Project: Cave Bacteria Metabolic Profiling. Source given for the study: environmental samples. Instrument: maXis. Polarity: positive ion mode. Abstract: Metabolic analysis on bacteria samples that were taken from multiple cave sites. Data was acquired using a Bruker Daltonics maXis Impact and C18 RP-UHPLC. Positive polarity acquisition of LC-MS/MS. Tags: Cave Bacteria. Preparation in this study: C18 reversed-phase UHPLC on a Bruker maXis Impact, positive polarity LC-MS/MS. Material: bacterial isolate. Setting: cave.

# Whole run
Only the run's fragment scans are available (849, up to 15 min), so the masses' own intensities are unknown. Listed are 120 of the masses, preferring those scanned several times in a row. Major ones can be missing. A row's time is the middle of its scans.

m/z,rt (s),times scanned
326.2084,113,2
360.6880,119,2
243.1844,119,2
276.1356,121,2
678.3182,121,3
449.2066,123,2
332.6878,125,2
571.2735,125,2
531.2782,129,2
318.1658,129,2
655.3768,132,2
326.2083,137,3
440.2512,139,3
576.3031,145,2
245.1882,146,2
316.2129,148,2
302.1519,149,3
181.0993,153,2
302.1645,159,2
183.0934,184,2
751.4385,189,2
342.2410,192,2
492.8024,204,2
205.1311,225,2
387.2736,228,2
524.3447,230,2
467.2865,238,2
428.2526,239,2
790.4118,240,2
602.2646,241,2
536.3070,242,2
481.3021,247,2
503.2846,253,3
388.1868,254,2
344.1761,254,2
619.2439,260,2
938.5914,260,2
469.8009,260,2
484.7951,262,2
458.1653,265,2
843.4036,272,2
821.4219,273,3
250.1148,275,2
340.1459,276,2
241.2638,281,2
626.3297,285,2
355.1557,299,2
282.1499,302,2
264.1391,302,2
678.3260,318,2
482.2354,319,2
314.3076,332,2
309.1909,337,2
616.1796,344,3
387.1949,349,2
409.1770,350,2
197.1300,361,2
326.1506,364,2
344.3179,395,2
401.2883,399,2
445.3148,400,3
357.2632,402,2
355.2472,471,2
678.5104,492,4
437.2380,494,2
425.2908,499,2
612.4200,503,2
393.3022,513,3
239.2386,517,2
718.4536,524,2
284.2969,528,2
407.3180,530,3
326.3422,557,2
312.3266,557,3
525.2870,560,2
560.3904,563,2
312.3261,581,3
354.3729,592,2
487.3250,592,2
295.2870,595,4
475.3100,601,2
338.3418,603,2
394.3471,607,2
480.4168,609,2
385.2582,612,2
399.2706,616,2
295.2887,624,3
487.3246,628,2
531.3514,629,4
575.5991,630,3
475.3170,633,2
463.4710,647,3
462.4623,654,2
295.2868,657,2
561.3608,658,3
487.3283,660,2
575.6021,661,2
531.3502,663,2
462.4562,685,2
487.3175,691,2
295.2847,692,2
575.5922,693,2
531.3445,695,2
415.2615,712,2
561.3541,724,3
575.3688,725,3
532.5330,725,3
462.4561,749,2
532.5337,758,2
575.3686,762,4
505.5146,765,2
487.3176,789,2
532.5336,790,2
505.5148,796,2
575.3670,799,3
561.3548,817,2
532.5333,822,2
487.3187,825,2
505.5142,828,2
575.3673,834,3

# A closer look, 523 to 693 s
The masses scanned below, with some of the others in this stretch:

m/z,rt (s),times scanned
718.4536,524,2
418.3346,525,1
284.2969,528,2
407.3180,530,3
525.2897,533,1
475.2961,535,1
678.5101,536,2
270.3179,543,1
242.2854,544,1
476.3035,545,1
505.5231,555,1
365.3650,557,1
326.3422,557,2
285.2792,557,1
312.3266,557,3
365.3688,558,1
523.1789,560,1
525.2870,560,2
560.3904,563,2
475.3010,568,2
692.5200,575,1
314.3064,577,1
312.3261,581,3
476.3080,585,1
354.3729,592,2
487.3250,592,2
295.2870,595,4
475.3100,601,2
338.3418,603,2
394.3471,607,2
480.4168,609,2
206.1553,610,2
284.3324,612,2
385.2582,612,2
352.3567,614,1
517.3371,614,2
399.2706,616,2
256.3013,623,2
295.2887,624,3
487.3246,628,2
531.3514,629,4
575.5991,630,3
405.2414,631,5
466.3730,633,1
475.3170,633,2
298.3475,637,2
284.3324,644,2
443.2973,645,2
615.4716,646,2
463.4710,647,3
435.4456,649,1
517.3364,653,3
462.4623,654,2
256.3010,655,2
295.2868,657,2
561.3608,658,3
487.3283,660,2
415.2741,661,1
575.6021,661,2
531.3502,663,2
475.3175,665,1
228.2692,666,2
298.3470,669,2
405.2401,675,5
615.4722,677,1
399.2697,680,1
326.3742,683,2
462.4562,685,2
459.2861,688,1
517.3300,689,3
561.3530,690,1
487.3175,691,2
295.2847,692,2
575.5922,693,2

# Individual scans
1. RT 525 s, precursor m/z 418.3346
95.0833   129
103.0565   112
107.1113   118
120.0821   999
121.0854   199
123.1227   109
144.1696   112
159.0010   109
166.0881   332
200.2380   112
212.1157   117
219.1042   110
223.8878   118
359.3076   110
Ion C26H44NO3+, likely [M+H]+ of C26H43NO3; structure open.

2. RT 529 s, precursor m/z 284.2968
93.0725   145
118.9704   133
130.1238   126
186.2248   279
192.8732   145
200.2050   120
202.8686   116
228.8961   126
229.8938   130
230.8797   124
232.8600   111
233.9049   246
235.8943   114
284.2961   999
Tentative composition C18H38NO+. A better scan would help confirm this. Much of the strong signal is not assigned to this ion.

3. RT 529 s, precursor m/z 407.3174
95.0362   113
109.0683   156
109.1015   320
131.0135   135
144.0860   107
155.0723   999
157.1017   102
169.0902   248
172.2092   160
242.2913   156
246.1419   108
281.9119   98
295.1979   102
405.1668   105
Unknown.

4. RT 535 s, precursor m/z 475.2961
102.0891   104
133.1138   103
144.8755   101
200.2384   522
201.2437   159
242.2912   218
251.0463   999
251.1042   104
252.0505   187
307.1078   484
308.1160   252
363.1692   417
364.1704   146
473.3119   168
Tentative composition C28H44O4P+. Likely class: Organic phosphoric acids and derivatives.
Possible structures for C28H43O4P [M+H]+ (probability): 30% CC(C)(C)CC(C)(C)c1ccc(OP(=O)(O)Oc2ccc(C(C)(C)CC(C)(C)C)cc2)cc1; 10% bis(4-tert-butylphenyl) 2-ethylhexyl phosphate, CCCCC(CC)COP(=O)(Oc1ccc(C(C)(C)C)cc1)Oc1ccc(C(C)(C)C)cc1; 5% bis(2,4-ditert-butylphenyl) hydrogen phosphate, CC(C)(C)c1ccc(OP(=O)(O)Oc2ccc(C(C)(C)C)cc2C(C)(C)C)c(C(C)(C)C)c1; 55% something else
Peak formulas, by exact mass: m/z 363.1692 C20H28O4P+; m/z 307.1078 C16H20O4P+

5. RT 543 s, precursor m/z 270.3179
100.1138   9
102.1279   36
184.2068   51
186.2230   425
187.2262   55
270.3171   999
Low-mass fragments fit 102.1279 C6H16N+. Tentative formulas, best first: C18H40N+, score 0.41.

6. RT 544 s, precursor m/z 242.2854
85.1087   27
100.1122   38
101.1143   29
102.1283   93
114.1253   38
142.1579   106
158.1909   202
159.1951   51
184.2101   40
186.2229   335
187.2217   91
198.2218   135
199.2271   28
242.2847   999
Composition C16H36N+; not identified further.
Peak formulas, by exact mass: m/z 242.2847 precursor; m/z 198.2218 C13H28N+; m/z 186.2229 C12H28N+; m/z 158.1909 C10H24N+; m/z 142.1579 C9H20N+; m/z 102.1283 C6H16N+; m/z 100.1122 C6H14N+

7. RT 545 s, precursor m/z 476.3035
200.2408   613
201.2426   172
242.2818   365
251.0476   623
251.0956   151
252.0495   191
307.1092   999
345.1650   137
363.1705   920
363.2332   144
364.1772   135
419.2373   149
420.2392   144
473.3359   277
Mass differences fit C4H8 to 420.2392. Tentative formulas, best first: C24H46NO6S+, score 0.10.

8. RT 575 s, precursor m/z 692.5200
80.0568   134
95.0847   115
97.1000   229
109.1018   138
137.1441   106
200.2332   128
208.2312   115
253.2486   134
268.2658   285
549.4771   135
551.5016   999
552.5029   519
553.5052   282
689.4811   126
phosphatidylethanolamine; PE 32:0; C37H74NO8P; [M+H]+.
Peak formulas, by exact mass: m/z 552.5029 C34H66NO4+; m/z 551.5016 C35H67O4+; m/z 268.2658 C17H34NO+; m/z 109.1018 C8H13+; m/z 97.1000 C7H13+; m/z 95.0847 C7H11+

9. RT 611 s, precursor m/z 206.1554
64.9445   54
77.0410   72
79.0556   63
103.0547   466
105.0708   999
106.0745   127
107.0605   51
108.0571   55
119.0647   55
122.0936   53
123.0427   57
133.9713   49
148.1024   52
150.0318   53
Tentative composition C13H20NO+. A better scan would help confirm this.
Peak formulas, by exact mass: m/z 105.0708 C8H9+; m/z 103.0547 C8H7+; m/z 79.0556 C6H7+

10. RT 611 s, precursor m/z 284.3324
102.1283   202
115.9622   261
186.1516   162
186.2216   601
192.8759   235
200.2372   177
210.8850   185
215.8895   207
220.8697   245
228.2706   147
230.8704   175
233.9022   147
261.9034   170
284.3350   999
Tentative composition C19H42N+. A better scan would help confirm this. Much of the strong signal is not assigned to this ion.

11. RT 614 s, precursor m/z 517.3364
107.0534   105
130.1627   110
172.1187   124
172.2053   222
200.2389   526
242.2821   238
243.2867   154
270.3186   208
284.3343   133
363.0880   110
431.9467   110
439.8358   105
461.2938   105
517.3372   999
Low-mass fragments fit 172.2053 C11H26N+.

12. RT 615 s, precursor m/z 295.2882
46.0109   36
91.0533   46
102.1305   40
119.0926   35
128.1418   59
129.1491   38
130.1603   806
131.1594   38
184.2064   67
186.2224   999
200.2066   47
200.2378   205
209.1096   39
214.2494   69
Low-mass fragments fit 130.1603 C8H20N+.

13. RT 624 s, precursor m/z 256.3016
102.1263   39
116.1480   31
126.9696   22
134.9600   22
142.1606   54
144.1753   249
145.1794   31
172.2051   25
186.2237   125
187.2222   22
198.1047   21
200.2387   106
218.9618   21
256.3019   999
Tentative composition C17H38N+.
Peak formulas, by exact mass: m/z 256.3019 precursor; m/z 200.2387 C13H30N+; m/z 186.2237 C12H28N+; m/z 172.2051 C11H26N+; m/z 144.1753 C9H22N+; m/z 142.1606 C9H20N+; m/z 102.1263 C6H16N+

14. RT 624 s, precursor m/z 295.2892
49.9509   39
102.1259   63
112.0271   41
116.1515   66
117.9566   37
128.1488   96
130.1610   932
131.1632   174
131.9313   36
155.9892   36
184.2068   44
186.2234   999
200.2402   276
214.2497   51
Low-mass fragments fit 130.1610 C8H20N+.

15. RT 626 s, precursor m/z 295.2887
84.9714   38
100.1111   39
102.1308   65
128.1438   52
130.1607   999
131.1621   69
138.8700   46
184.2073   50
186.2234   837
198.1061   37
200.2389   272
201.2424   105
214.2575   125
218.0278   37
Low-mass fragments fit 130.1607 C8H20N+, 128.1438 C8H18N+.

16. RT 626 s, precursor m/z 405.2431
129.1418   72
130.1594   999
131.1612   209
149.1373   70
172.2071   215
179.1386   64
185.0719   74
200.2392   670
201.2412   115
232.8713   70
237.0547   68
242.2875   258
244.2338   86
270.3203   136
Low-mass fragments fit 172.2071 C11H26N+, 130.1594 C8H20N+.

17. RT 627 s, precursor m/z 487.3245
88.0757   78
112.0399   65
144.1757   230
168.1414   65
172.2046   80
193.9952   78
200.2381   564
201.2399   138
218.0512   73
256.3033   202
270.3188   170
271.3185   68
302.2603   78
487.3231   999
Low-mass fragments fit 172.2046 C11H26N+, 144.1757 C9H22N+, 88.0757 C4H10NO+.

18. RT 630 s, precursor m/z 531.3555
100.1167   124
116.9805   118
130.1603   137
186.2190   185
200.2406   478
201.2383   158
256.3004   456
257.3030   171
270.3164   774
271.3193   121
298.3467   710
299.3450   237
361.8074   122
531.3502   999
Low-mass fragments fit 130.1603 C8H20N+.

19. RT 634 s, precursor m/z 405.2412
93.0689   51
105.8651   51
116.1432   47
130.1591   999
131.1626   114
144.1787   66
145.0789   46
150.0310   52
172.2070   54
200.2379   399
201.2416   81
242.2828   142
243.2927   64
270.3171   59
Low-mass fragments fit 172.2070 C11H26N+, 130.1591 C8H20N+.

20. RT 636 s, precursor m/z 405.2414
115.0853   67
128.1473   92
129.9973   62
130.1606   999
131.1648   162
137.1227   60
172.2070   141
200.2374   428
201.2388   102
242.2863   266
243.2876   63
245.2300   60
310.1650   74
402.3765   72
Low-mass fragments fit 172.2070 C11H26N+, 130.1606 C8H20N+, 115.0853 C5H11N2O+.

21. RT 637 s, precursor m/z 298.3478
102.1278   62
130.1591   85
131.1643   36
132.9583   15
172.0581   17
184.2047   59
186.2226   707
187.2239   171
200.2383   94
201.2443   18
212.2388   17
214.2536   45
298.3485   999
Tentative composition C20H44N+. Likely class: Organonitrogen compounds.
Peak formulas, by exact mass: m/z 298.3485 precursor; m/z 214.2536 C14H32N+; m/z 200.2383 C13H30N+; m/z 186.2226 C12H28N+; m/z 184.2047 C12H26N+; m/z 130.1591 C8H20N+; m/z 102.1278 C6H16N+

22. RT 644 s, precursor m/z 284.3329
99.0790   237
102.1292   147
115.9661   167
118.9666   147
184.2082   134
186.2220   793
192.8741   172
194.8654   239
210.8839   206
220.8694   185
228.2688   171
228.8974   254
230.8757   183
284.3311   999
Tentative composition C19H42N+. A better scan would help confirm this. Much of the strong signal is not assigned to this ion.

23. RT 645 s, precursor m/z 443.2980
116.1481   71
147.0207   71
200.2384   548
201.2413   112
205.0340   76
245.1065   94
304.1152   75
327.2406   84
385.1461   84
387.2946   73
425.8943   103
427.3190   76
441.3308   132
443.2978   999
No confident match or formula.

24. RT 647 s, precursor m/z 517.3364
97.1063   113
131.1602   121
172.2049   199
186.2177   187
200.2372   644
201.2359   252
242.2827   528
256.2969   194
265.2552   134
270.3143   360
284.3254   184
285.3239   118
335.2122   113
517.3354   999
Low-mass fragments fit 172.2049 C11H26N+.

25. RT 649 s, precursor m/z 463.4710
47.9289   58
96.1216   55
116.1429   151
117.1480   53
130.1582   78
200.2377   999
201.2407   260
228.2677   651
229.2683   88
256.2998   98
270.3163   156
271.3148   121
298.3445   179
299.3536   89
Low-mass fragments fit 130.1582 C8H20N+, 116.1429 C7H18N+.

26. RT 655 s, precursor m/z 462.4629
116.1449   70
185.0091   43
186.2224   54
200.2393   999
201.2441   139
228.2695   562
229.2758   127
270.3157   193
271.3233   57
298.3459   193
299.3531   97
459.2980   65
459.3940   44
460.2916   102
Low-mass fragments fit 116.1449 C7H18N+. Tentative formulas, best first: C31H60NO+, score 0.46.

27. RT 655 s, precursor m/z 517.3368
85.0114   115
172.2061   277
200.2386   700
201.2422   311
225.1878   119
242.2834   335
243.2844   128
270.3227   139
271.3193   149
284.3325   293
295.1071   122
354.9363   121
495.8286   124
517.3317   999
Low-mass fragments fit 172.2061 C11H26N+.

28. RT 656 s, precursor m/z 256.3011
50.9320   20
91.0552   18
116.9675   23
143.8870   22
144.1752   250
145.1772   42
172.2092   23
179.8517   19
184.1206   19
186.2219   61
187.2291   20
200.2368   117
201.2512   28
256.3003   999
Tentative composition C17H38N+. Likely class: Organonitrogen compounds.
Peak formulas, by exact mass: m/z 256.3003 precursor; m/z 200.2368 C13H30N+; m/z 186.2219 C12H28N+; m/z 144.1752 C9H22N+

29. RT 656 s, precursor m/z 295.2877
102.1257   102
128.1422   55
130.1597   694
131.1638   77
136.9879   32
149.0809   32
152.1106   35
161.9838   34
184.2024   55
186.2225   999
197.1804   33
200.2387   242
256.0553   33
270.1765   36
Low-mass fragments fit 130.1597 C8H20N+, 128.1422 C8H18N+.

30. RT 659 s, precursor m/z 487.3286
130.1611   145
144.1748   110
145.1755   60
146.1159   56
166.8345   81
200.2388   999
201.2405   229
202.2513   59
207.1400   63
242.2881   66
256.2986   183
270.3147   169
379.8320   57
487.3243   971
Low-mass fragments fit 144.1748 C9H22N+. Tentative formulas, best first: C32H43N2O2+, score 0.16.

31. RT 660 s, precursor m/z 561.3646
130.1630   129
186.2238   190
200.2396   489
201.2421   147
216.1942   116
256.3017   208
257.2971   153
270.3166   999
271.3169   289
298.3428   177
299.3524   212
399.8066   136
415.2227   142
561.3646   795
Not annotated.

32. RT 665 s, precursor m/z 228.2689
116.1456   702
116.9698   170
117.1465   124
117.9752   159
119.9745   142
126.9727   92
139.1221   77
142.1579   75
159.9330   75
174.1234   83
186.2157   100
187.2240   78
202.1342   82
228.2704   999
Tentative composition C15H34N+. A better scan would help confirm this. Much of the strong signal is not assigned to this ion.

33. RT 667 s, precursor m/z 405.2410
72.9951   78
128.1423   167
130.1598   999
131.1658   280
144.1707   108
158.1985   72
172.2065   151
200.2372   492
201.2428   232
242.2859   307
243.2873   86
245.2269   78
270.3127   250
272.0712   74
Low-mass fragments fit 172.2065 C11H26N+, 130.1598 C8H20N+, 128.1423 C8H18N+.

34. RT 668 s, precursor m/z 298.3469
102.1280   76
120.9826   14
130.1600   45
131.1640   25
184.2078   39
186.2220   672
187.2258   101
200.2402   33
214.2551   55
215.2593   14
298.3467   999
Composition C20H44N+; not identified further.
Peak formulas, by exact mass: m/z 298.3467 precursor; m/z 214.2551 C14H32N+; m/z 186.2220 C12H28N+; m/z 184.2078 C12H26N+; m/z 130.1600 C8H20N+; m/z 102.1280 C6H16N+

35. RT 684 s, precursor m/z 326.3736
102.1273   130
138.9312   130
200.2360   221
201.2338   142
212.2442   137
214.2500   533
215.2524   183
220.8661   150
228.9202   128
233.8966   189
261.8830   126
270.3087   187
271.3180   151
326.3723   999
Mass differences fit C4H8 to 270.3087. Low-mass fragments fit 102.1273 C6H16N+.

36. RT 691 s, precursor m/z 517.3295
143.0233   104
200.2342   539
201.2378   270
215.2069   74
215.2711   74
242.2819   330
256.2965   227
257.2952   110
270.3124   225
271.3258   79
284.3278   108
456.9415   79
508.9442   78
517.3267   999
No annotation.

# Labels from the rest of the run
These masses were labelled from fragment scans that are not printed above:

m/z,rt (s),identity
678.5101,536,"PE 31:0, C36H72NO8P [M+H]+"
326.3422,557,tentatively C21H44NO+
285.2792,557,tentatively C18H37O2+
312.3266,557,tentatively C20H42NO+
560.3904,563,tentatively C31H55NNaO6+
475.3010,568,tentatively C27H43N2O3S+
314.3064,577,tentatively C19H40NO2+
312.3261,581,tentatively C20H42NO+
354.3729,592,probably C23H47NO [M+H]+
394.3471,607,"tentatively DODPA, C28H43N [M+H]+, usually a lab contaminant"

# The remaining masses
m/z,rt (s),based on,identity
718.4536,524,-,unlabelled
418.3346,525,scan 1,probably C26H43NO3 [M+H]+
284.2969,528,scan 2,tentatively C18H38NO+ (the spectrum may be mixed)
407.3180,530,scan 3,unlabelled
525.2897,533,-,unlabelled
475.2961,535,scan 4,tentatively C28H44O4P+
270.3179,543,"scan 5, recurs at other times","unlabelled (perhaps background, or a peak's tail)"
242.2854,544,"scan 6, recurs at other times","C16H36N+ (perhaps background, or a peak's tail)"
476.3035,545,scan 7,unlabelled
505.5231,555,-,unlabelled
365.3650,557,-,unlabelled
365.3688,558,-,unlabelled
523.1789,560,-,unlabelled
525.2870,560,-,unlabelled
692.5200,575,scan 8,"PE 32:0, C37H74NO8P [M+H]+"
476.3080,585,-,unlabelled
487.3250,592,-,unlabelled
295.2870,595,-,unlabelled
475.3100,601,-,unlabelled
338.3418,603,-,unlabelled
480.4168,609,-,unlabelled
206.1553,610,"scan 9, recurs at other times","tentatively C13H20NO+ (perhaps background, or a peak's tail)"
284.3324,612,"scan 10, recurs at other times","tentatively C19H42N+ (the spectrum may be mixed) (perhaps background, or a peak's tail)"
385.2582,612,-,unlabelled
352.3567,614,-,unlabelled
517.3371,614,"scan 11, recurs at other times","unlabelled (perhaps background, or a peak's tail)"
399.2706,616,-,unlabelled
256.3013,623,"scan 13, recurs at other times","tentatively C17H38N+ (perhaps background, or a peak's tail)"
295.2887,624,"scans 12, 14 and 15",unlabelled
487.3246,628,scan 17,unlabelled
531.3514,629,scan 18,unlabelled
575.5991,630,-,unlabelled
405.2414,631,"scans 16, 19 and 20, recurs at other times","unlabelled (perhaps background, or a peak's tail)"
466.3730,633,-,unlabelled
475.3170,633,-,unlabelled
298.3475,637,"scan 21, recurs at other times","tentatively C20H44N+ (perhaps background, or a peak's tail)"
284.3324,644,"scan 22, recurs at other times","tentatively C19H42N+ (the spectrum may be mixed) (perhaps background, or a peak's tail)"
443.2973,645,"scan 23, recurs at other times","unlabelled (perhaps background, or a peak's tail)"
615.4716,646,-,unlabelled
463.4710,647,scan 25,unlabelled
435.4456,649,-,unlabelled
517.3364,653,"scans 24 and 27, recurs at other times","unlabelled (perhaps background, or a peak's tail)"
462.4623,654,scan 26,unlabelled
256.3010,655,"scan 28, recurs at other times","tentatively C17H38N+ (perhaps background, or a peak's tail)"
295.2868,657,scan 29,unlabelled
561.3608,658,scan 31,unlabelled
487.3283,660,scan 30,unlabelled
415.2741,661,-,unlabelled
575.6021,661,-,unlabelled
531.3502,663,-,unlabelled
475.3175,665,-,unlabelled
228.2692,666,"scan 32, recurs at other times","tentatively C15H34N+ (the spectrum may be mixed) (perhaps background, or a peak's tail)"
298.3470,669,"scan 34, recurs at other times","C20H44N+ (perhaps background, or a peak's tail)"
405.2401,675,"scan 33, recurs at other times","unlabelled (perhaps background, or a peak's tail)"
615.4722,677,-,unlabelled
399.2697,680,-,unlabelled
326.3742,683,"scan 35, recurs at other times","unlabelled (perhaps background, or a peak's tail)"
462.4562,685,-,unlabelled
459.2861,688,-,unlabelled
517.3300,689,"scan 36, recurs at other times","unlabelled (perhaps background, or a peak's tail)"
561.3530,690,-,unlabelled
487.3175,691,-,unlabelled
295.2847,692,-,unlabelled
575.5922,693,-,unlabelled